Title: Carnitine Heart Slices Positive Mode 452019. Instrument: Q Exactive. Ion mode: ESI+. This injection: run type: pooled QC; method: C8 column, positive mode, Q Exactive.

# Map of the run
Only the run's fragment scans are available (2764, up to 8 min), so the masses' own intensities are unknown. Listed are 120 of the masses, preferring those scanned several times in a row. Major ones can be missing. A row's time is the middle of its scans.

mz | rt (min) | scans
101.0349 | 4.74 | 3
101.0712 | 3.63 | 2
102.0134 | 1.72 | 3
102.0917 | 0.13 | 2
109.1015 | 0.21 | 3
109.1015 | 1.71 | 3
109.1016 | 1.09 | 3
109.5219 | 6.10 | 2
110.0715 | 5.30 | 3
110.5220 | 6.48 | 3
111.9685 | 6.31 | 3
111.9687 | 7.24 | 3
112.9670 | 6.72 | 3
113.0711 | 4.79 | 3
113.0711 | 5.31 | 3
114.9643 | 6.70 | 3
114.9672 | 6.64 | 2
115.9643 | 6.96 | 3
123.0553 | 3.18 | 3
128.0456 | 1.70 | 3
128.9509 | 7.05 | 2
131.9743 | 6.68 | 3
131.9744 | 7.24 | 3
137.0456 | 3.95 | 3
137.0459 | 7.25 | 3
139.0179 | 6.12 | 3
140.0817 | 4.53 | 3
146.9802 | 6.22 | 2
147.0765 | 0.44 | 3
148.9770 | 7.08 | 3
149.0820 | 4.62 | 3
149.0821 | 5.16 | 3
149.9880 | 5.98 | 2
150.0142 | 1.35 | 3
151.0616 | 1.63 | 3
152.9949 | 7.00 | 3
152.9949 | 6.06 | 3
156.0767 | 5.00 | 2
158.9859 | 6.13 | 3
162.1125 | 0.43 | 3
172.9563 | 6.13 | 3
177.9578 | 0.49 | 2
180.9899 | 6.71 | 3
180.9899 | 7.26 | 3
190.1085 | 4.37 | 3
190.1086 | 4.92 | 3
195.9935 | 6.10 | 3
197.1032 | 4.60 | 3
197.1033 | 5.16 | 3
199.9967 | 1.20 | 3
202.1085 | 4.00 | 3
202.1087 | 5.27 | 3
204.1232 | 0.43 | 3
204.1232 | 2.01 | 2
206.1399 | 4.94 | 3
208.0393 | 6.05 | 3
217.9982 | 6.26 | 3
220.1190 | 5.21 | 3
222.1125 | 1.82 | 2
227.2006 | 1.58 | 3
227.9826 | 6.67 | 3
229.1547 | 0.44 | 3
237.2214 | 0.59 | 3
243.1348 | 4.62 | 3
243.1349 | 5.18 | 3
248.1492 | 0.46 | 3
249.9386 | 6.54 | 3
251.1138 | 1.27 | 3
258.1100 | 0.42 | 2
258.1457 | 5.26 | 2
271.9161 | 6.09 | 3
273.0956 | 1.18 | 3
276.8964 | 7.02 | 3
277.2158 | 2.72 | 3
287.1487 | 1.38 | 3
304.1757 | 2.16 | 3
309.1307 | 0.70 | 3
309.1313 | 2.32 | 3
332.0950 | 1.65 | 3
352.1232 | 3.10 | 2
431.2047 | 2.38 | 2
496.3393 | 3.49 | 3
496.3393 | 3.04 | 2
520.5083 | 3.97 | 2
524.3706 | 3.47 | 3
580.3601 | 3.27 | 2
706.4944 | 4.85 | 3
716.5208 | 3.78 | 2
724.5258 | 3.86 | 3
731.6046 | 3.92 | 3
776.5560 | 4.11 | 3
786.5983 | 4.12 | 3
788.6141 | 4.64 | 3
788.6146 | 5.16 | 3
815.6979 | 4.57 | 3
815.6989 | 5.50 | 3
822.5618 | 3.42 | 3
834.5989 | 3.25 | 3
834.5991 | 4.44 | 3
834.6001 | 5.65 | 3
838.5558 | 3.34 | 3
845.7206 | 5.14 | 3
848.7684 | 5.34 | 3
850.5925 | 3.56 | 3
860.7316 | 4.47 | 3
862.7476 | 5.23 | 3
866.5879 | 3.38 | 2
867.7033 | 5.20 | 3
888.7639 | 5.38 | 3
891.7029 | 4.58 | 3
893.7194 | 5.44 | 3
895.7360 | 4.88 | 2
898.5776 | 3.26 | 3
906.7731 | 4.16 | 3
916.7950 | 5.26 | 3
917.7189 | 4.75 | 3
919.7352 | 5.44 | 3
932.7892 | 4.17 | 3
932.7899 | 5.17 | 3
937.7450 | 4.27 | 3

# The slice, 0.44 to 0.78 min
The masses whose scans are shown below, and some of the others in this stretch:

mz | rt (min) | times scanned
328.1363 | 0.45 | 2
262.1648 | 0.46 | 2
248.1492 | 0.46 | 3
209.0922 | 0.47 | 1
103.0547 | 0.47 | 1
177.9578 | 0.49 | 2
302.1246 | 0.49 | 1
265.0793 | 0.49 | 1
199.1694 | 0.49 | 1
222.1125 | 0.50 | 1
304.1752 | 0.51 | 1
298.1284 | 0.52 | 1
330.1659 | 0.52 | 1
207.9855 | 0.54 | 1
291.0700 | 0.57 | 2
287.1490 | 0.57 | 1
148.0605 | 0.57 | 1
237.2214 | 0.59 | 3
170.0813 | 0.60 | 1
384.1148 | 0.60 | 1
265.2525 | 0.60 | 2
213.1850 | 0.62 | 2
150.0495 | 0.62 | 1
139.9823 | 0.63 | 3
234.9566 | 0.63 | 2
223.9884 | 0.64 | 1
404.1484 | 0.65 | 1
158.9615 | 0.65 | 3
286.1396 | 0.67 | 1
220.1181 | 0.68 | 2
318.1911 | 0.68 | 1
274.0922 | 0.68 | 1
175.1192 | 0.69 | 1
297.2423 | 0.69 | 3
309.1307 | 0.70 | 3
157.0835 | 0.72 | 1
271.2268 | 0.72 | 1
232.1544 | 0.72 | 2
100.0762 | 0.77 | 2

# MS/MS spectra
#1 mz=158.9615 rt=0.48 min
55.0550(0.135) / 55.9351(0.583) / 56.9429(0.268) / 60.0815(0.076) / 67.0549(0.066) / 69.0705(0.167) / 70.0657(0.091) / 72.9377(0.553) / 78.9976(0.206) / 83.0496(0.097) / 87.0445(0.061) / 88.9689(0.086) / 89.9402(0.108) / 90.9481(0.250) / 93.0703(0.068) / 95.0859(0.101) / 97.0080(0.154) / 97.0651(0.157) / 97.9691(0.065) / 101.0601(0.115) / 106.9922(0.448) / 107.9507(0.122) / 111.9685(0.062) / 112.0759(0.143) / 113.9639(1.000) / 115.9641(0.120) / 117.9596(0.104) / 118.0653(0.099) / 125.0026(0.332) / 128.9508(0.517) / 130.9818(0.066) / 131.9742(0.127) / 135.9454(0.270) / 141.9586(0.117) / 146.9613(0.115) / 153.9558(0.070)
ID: Reads as salt cluster ion.

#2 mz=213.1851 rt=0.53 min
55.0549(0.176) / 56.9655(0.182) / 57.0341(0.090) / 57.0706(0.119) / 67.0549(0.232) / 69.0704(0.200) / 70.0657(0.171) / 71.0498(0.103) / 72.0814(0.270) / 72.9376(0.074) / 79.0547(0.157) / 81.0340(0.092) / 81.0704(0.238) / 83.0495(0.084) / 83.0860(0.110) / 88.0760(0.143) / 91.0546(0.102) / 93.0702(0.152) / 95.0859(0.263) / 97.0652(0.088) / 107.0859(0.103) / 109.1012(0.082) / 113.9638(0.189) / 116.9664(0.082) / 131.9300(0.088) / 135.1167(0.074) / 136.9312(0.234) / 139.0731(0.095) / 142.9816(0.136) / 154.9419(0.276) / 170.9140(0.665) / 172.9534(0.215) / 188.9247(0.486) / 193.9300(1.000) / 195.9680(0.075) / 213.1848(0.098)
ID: Small ions: 109.1012 C8H13+, 97.0652 C6H9O+, 95.0859 C7H11+, 83.0860 C6H11+, 83.0495 C5H7O+, 81.0704 C6H9+, 71.0498 C4H7O+, 69.0704 C5H9+, 67.0549 C5H7+, 57.0706 C4H9+, 57.0341 C3H5O+, 55.0549 C4H7+.

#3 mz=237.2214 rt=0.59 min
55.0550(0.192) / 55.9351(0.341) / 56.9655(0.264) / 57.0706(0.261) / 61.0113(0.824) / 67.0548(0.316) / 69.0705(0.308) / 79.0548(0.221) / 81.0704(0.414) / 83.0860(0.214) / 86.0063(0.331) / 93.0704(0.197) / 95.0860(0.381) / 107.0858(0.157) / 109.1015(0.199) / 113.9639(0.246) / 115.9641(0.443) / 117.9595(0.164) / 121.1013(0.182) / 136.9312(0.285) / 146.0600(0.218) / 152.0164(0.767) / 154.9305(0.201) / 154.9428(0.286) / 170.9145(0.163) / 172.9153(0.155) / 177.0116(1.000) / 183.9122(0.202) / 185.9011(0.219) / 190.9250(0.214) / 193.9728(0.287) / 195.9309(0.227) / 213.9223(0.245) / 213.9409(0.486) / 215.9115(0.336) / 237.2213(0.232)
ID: Ion formula probably C16H29O+. Some main peaks are unassigned, so the spectrum may be mixed.

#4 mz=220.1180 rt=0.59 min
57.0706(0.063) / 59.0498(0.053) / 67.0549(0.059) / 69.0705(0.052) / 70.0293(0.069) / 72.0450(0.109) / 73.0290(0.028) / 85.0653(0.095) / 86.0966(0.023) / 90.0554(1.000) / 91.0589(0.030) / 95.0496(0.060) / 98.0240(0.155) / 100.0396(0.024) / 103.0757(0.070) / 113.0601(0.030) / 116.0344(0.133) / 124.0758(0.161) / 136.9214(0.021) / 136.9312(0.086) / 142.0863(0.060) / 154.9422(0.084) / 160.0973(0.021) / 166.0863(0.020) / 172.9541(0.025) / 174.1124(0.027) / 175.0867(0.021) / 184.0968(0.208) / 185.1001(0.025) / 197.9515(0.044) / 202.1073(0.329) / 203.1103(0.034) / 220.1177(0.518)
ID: C9H17NO5, seen as [M+H]+. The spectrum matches pantothenic acid, CC(C)(CO)C(O)C(=O)NCCC(=O)O (MSI level 2).
Assigned peaks: 220.1177 C9H18NO5+ (precursor); 202.1073 C9H16NO4+ (H2O lost); 184.0968 C9H14NO3+ (2 H2O lost); 174.1124 C8H16NO3+ (CH2O2 lost); 166.0863 C9H12NO2+ (3 H2O lost); 160.0973 C7H14NO3+ (piece *CNC(=O)C(O)C(C)(C)CO); 142.0863 C7H12NO2+ (C2H6O3 lost); 124.0758 C7H10NO+; 116.0344 C4H6NO3+ (piece *C(=O)NCCC(=O)O); 113.0601 C6H9O2+; 103.0757 C5H11O2+ (piece *C(O)C(C)(C)CO); 100.0396 C4H6NO2+; 98.0240 C4H4NO2+; 95.0496 C6H7O+; 90.0554 C3H8NO2+; 86.0966 C5H12N+; 85.0653 C5H9O+; 73.0290 C3H5O2+; 72.0450 C3H6NO+; 70.0293 C3H4NO+; 69.0705 C5H9+; 67.0549 C5H7+; 59.0498 C3H7O+; 57.0706 C4H9+

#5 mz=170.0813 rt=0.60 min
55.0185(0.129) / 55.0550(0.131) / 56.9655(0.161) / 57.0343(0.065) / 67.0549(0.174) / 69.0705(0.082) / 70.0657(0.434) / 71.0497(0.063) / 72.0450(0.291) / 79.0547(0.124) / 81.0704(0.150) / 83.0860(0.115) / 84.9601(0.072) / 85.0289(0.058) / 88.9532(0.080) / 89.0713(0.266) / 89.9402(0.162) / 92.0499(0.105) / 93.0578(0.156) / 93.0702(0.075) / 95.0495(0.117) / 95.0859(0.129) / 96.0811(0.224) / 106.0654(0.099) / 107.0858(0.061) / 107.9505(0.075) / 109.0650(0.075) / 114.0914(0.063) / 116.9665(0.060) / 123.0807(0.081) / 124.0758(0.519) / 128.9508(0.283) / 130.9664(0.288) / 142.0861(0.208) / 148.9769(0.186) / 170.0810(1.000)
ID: Composition C8H12NO3+; not identified further.
Assigned peaks: 170.0810 C8H12NO3+ (precursor); 142.0861 C7H12NO2+ (CO lost); 124.0758 C7H10NO+ (CH2O2 lost); 114.0914 C6H12NO+ (C2O2 lost); 109.0650 C7H9O+ (CH3NO2 lost); 106.0654 C7H8N+ (CH2O2 + H2O lost); 96.0811 C6H10N+ (C2H2O3 lost); 95.0859 C7H11+ (CHNO3 lost); 95.0495 C6H7O+ (C2H5NO2 lost); 93.0702 C7H9+ (CH3NO3 lost); 93.0578 C6H7N+•; 92.0499 C6H6N+ (C2H6O3 lost); 85.0289 C4H5O2+ (C4H7NO lost); 83.0860 C6H11+ (C2HNO3 lost); 81.0704 C6H9+ (C2H3NO3 lost); 79.0547 C6H7+ (C2H5NO3 lost); 72.0450 C3H6NO+ (C5H6O2 lost); 71.0497 C4H7O+ (C4H5NO2 lost); 70.0657 C4H8N+; 69.0705 C5H9+; 67.0549 C5H7+; 57.0343 C3H5O+; 55.0550 C4H7+; 55.0185 C3H3O+

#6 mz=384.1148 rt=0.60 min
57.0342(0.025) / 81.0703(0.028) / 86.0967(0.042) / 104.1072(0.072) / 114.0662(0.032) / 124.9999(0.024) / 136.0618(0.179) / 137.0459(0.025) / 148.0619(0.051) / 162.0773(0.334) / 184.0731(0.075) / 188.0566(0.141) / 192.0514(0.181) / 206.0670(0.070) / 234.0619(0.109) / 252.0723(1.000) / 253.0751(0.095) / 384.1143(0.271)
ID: C14H17N5O8, seen as [M+H]+. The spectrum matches S-N6-succinyladenosine, O=C(O)CC(Nc1ncnc2c1ncn2C1OC(CO)C(O)C1O)C(=O)O (MSI level 2). Regioisomers cannot be ruled out by MS2. (Nucleosides, nucleotides, and analogues > Purine nucleosides).
Assigned peaks: 384.1143 C14H18N5O8+ (precursor); 148.0619 C6H6N5+; 57.0342 C3H5O+

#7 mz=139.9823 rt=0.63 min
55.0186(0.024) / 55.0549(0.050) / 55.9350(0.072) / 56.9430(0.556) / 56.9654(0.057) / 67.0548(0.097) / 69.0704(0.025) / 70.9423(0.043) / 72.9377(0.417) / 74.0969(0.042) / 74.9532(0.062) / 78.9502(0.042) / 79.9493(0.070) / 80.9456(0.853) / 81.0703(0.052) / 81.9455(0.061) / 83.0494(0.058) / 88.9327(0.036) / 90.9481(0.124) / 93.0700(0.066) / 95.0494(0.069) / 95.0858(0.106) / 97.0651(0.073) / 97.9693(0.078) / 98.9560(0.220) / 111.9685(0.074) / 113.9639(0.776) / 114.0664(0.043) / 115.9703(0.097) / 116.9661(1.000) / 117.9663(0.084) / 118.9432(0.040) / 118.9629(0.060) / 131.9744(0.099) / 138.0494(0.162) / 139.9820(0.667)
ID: Reads as inorganic or metal-containing ion.

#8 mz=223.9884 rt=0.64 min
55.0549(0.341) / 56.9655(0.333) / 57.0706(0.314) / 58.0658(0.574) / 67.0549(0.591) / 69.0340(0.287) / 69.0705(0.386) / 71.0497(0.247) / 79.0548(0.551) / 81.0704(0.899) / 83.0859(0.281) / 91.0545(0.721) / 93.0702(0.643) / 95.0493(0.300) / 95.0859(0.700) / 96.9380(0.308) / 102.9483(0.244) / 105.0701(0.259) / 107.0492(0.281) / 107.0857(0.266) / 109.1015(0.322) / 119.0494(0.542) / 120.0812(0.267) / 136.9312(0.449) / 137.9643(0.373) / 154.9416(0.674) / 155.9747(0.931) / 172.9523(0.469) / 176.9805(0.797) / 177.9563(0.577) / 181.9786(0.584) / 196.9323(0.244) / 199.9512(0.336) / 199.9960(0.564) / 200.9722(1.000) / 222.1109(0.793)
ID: Reads as inorganic or metal-containing ion. A better scan would help confirm this.

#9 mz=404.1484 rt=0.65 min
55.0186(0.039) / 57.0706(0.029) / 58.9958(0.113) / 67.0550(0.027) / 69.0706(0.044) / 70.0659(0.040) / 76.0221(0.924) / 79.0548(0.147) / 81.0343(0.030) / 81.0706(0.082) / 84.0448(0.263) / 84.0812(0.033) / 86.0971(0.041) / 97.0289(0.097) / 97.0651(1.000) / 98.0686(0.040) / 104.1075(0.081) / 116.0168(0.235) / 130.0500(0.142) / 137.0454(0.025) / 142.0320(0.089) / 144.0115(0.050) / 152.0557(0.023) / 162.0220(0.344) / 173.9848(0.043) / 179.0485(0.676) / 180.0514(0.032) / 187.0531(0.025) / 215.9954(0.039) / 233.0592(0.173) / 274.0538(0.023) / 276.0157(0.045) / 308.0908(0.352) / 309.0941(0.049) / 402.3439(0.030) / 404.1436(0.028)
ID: Likely formula C16H25N3O7S ([M+H]+, ion C16H26N3O7S+).
Assigned peaks: 308.0908 C10H18N3O6S+ (C6H8O lost); 233.0592 C8H13N2O4S+; 179.0485 C5H11N2O3S+; 162.0220 C5H8NO3S+; 144.0115 C5H6NO2S+; 142.0320 C6H8NOS+; 130.0500 C5H8NO3+; 116.0168 C4H6NOS+; 104.1075 C5H14NO+; 97.0651 C6H9O+; 97.0289 C5H5O2+; 86.0971 C5H12N+; 84.0448 C4H6NO+; 81.0706 C6H9+; 79.0548 C6H7+; 76.0221 C2H6NS+; 70.0659 C4H8N+; 69.0706 C5H9+; 58.9958 C2H3S+

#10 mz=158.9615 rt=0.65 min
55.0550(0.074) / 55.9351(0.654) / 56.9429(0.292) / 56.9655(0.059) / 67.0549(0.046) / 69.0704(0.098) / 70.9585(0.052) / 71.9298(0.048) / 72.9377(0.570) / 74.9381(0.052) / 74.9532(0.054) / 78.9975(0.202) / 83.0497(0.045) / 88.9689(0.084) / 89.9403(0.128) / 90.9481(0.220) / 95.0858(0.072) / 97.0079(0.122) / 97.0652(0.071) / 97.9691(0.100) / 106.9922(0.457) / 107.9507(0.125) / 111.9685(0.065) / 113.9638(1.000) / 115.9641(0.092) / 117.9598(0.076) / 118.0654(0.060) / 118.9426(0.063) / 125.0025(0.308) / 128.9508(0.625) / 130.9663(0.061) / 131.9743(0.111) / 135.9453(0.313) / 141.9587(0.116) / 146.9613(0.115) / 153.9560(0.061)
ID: Reads as salt cluster ion.

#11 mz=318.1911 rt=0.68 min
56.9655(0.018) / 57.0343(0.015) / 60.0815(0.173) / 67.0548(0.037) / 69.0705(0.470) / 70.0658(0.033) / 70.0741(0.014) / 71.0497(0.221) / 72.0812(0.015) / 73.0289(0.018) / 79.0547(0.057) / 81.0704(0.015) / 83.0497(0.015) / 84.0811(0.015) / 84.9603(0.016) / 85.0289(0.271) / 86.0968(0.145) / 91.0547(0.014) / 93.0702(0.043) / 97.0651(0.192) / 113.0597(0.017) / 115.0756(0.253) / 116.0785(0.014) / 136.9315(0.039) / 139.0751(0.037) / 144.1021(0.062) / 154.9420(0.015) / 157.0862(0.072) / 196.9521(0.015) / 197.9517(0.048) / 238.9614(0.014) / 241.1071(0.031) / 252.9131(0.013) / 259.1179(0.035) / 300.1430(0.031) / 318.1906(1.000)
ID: Level 3: CAR 8:1;O2 | C15H27NO6 | [M+H]+. The places of the oxygens and of any double bond are not determined.
Assigned peaks: 318.1906 C15H28NO6+ (precursor); 259.1179 C12H19O6+ (C3H9N lost); 241.1071 C12H17O5+; 157.0862 C8H13O3+; 144.1021 C7H14NO2+; 139.0751 C8H11O2+; 115.0756 C6H11O2+; 97.0651 C6H9O+; 93.0702 C7H9+; 86.0968 C5H12N+; 85.0289 C4H5O2+; 79.0547 C6H7+; 71.0497 C4H7O+; 70.0658 C4H8N+; 69.0705 C5H9+; 67.0548 C5H7+; 60.0815 C3H10N+

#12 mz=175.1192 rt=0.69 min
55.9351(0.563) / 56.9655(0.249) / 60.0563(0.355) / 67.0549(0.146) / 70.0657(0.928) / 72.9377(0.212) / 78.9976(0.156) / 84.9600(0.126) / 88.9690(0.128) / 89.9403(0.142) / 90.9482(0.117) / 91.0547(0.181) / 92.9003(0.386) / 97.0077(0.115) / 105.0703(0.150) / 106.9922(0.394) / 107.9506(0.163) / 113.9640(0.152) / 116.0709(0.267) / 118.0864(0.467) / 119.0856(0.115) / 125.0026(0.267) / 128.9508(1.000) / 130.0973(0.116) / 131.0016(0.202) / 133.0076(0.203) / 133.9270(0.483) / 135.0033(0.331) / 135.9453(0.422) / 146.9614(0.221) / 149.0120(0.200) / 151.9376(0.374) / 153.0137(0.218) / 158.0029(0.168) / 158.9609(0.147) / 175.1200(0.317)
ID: Ion formula probably C6H15N4O2+. Some main peaks are unassigned, so the spectrum may be mixed.

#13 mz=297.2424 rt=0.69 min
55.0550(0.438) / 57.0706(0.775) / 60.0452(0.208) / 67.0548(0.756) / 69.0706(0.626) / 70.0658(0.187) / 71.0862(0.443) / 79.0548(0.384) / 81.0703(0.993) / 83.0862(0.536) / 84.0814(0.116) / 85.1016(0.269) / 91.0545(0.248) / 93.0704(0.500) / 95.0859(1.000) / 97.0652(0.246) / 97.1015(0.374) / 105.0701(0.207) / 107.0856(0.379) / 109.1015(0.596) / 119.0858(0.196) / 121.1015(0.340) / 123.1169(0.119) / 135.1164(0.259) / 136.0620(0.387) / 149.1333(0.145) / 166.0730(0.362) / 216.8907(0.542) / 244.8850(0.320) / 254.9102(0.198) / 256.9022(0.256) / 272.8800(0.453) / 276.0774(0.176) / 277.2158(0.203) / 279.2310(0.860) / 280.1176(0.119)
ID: Small ions: 149.1333 C11H17+, 135.1164 C10H15+, 123.1169 C9H15+, 121.1015 C9H13+, 109.1015 C8H13+, 107.0856 C8H11+, 97.1015 C7H13+, 97.0652 C6H9O+, 95.0859 C7H11+, 93.0704 C7H9+, 91.0545 C7H7+, 85.1016 C6H13+, 84.0814 C5H10N+, 83.0862 C6H11+, 81.0703 C6H9+, 79.0548 C6H7+, 71.0862 C5H11+, 70.0658 C4H8N+, 69.0706 C5H9+, 67.0548 C5H7+, 60.0452 C2H6NO+, 57.0706 C4H9+, 55.0550 C4H7+.

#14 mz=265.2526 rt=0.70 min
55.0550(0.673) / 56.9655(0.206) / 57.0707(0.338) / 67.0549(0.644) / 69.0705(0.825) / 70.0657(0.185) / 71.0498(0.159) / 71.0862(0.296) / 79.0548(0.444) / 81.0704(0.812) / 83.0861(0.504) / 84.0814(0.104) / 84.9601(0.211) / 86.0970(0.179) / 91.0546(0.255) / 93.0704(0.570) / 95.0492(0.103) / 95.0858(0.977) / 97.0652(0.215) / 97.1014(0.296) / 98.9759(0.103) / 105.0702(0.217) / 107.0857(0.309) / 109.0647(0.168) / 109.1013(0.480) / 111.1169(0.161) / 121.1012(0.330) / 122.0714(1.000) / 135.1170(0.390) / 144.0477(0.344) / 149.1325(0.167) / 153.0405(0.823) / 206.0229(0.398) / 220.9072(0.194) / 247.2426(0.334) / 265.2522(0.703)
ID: Precursor loses H2O to 247.2426. Small ions: 149.1325 C11H17+, 135.1170 C10H15+, 121.1012 C9H13+, 111.1169 C8H15+, 109.1013 C8H13+, 107.0857 C8H11+, 97.1014 C7H13+, 97.0652 C6H9O+, 95.0858 C7H11+, 93.0704 C7H9+, 83.0861 C6H11+, 81.0704 C6H9+, 79.0548 C6H7+, 71.0862 C5H11+, 71.0498 C4H7O+, 69.0705 C5H9+, 67.0549 C5H7+, 57.0707 C4H9+, 55.0550 C4H7+.

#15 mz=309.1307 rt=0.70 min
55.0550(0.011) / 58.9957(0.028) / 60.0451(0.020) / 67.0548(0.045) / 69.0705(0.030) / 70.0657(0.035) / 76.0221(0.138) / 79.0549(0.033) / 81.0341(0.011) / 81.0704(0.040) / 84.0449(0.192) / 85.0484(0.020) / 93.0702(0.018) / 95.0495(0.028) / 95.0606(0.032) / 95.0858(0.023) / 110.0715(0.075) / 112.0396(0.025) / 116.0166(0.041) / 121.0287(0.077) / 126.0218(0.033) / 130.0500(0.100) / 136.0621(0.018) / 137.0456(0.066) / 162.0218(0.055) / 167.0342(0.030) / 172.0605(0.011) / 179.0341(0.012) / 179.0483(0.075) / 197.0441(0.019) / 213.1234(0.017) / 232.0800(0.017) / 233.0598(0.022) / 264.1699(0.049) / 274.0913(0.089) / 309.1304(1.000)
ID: Small ions: 136.0621 C5H6N5+, 130.0500 C5H8NO3+, 112.0396 C5H6NO2+, 110.0715 C5H8N3+, 95.0858 C7H11+, 95.0606 C5H7N2+, 95.0495 C6H7O+, 93.0702 C7H9+, 84.0449 C4H6NO+, 81.0704 C6H9+, 81.0341 C5H5O+, 79.0549 C6H7+, 70.0657 C4H8N+, 69.0705 C5H9+, 67.0548 C5H7+, 60.0451 C2H6NO+, 55.0550 C4H7+.

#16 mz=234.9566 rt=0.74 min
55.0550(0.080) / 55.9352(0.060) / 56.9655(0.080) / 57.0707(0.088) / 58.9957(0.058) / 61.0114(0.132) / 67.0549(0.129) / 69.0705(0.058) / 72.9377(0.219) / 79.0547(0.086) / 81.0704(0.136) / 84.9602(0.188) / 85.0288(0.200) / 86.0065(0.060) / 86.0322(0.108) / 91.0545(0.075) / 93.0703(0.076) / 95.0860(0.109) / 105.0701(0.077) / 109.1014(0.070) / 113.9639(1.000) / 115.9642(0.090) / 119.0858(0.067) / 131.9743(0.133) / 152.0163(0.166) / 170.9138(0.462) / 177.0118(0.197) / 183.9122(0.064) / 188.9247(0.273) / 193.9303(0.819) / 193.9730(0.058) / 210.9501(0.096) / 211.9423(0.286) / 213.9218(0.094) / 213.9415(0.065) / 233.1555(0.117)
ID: Reads as inorganic or metal-containing ion.

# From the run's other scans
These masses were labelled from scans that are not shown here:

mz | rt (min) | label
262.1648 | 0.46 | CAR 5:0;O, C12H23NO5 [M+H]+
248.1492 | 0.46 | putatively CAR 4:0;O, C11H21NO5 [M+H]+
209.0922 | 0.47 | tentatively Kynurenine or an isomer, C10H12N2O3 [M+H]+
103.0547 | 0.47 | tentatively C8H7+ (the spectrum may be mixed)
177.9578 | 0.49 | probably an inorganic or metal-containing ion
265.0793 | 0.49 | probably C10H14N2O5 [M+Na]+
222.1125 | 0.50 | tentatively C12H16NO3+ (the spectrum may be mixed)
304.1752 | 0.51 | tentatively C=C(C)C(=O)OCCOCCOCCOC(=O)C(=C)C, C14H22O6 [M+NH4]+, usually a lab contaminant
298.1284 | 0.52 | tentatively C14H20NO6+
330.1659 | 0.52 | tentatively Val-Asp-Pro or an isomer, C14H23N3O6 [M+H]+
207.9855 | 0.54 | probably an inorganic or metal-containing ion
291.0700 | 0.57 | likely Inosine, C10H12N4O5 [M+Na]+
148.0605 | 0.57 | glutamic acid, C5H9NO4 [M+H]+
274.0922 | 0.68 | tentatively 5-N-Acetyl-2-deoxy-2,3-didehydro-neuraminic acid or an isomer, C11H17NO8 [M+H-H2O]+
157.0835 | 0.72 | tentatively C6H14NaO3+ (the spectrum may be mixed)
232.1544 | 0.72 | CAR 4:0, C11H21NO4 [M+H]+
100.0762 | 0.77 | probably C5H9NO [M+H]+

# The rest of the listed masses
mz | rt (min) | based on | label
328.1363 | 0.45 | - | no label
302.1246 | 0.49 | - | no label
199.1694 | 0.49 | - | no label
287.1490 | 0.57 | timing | probably [M+H]+ of the molecule that gives 304.1752 (tentatively C=C(C)C(=O)OCCOCCOCCOC(=O)C(=C)C), usually a lab contaminant
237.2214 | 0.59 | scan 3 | tentatively C16H29O+ (the spectrum may be mixed)
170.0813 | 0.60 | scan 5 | C8H12NO3+
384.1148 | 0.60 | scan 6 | putatively S-N6-succinyladenosine, C14H17N5O8 [M+H]+
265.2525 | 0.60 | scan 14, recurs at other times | no label (perhaps background, or a peak's tail)
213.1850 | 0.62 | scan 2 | no label
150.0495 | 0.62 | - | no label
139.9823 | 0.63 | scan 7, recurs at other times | probably an inorganic or metal-containing ion (perhaps background, or a peak's tail)
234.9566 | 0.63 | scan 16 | probably an inorganic or metal-containing ion
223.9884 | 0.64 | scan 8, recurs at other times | probably an inorganic or metal-containing ion (perhaps background, or a peak's tail)
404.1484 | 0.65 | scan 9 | probably C16H25N3O7S [M+H]+
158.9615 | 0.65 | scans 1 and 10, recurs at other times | probably a salt cluster ion (perhaps background, or a peak's tail)
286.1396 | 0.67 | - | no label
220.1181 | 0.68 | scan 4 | putatively pantothenic acid, C9H17NO5 [M+H]+
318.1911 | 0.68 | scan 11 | CAR 8:1;O2, C15H27NO6 [M+H]+
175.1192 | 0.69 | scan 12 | tentatively C6H15N4O2+ (the spectrum may be mixed)
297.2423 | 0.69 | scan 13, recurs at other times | no label (perhaps background, or a peak's tail)
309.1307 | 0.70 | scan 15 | no label
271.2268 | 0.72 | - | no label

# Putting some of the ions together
- At 0.51 min, 2 masses probably come from one molecule, tentatively C=C(C)C(=O)OCCOCCOCCOC(=O)C(=C)C (C14H22O6), usually a lab contaminant: 304.1752 [M+NH4]+ and 287.1490 [M+H]+.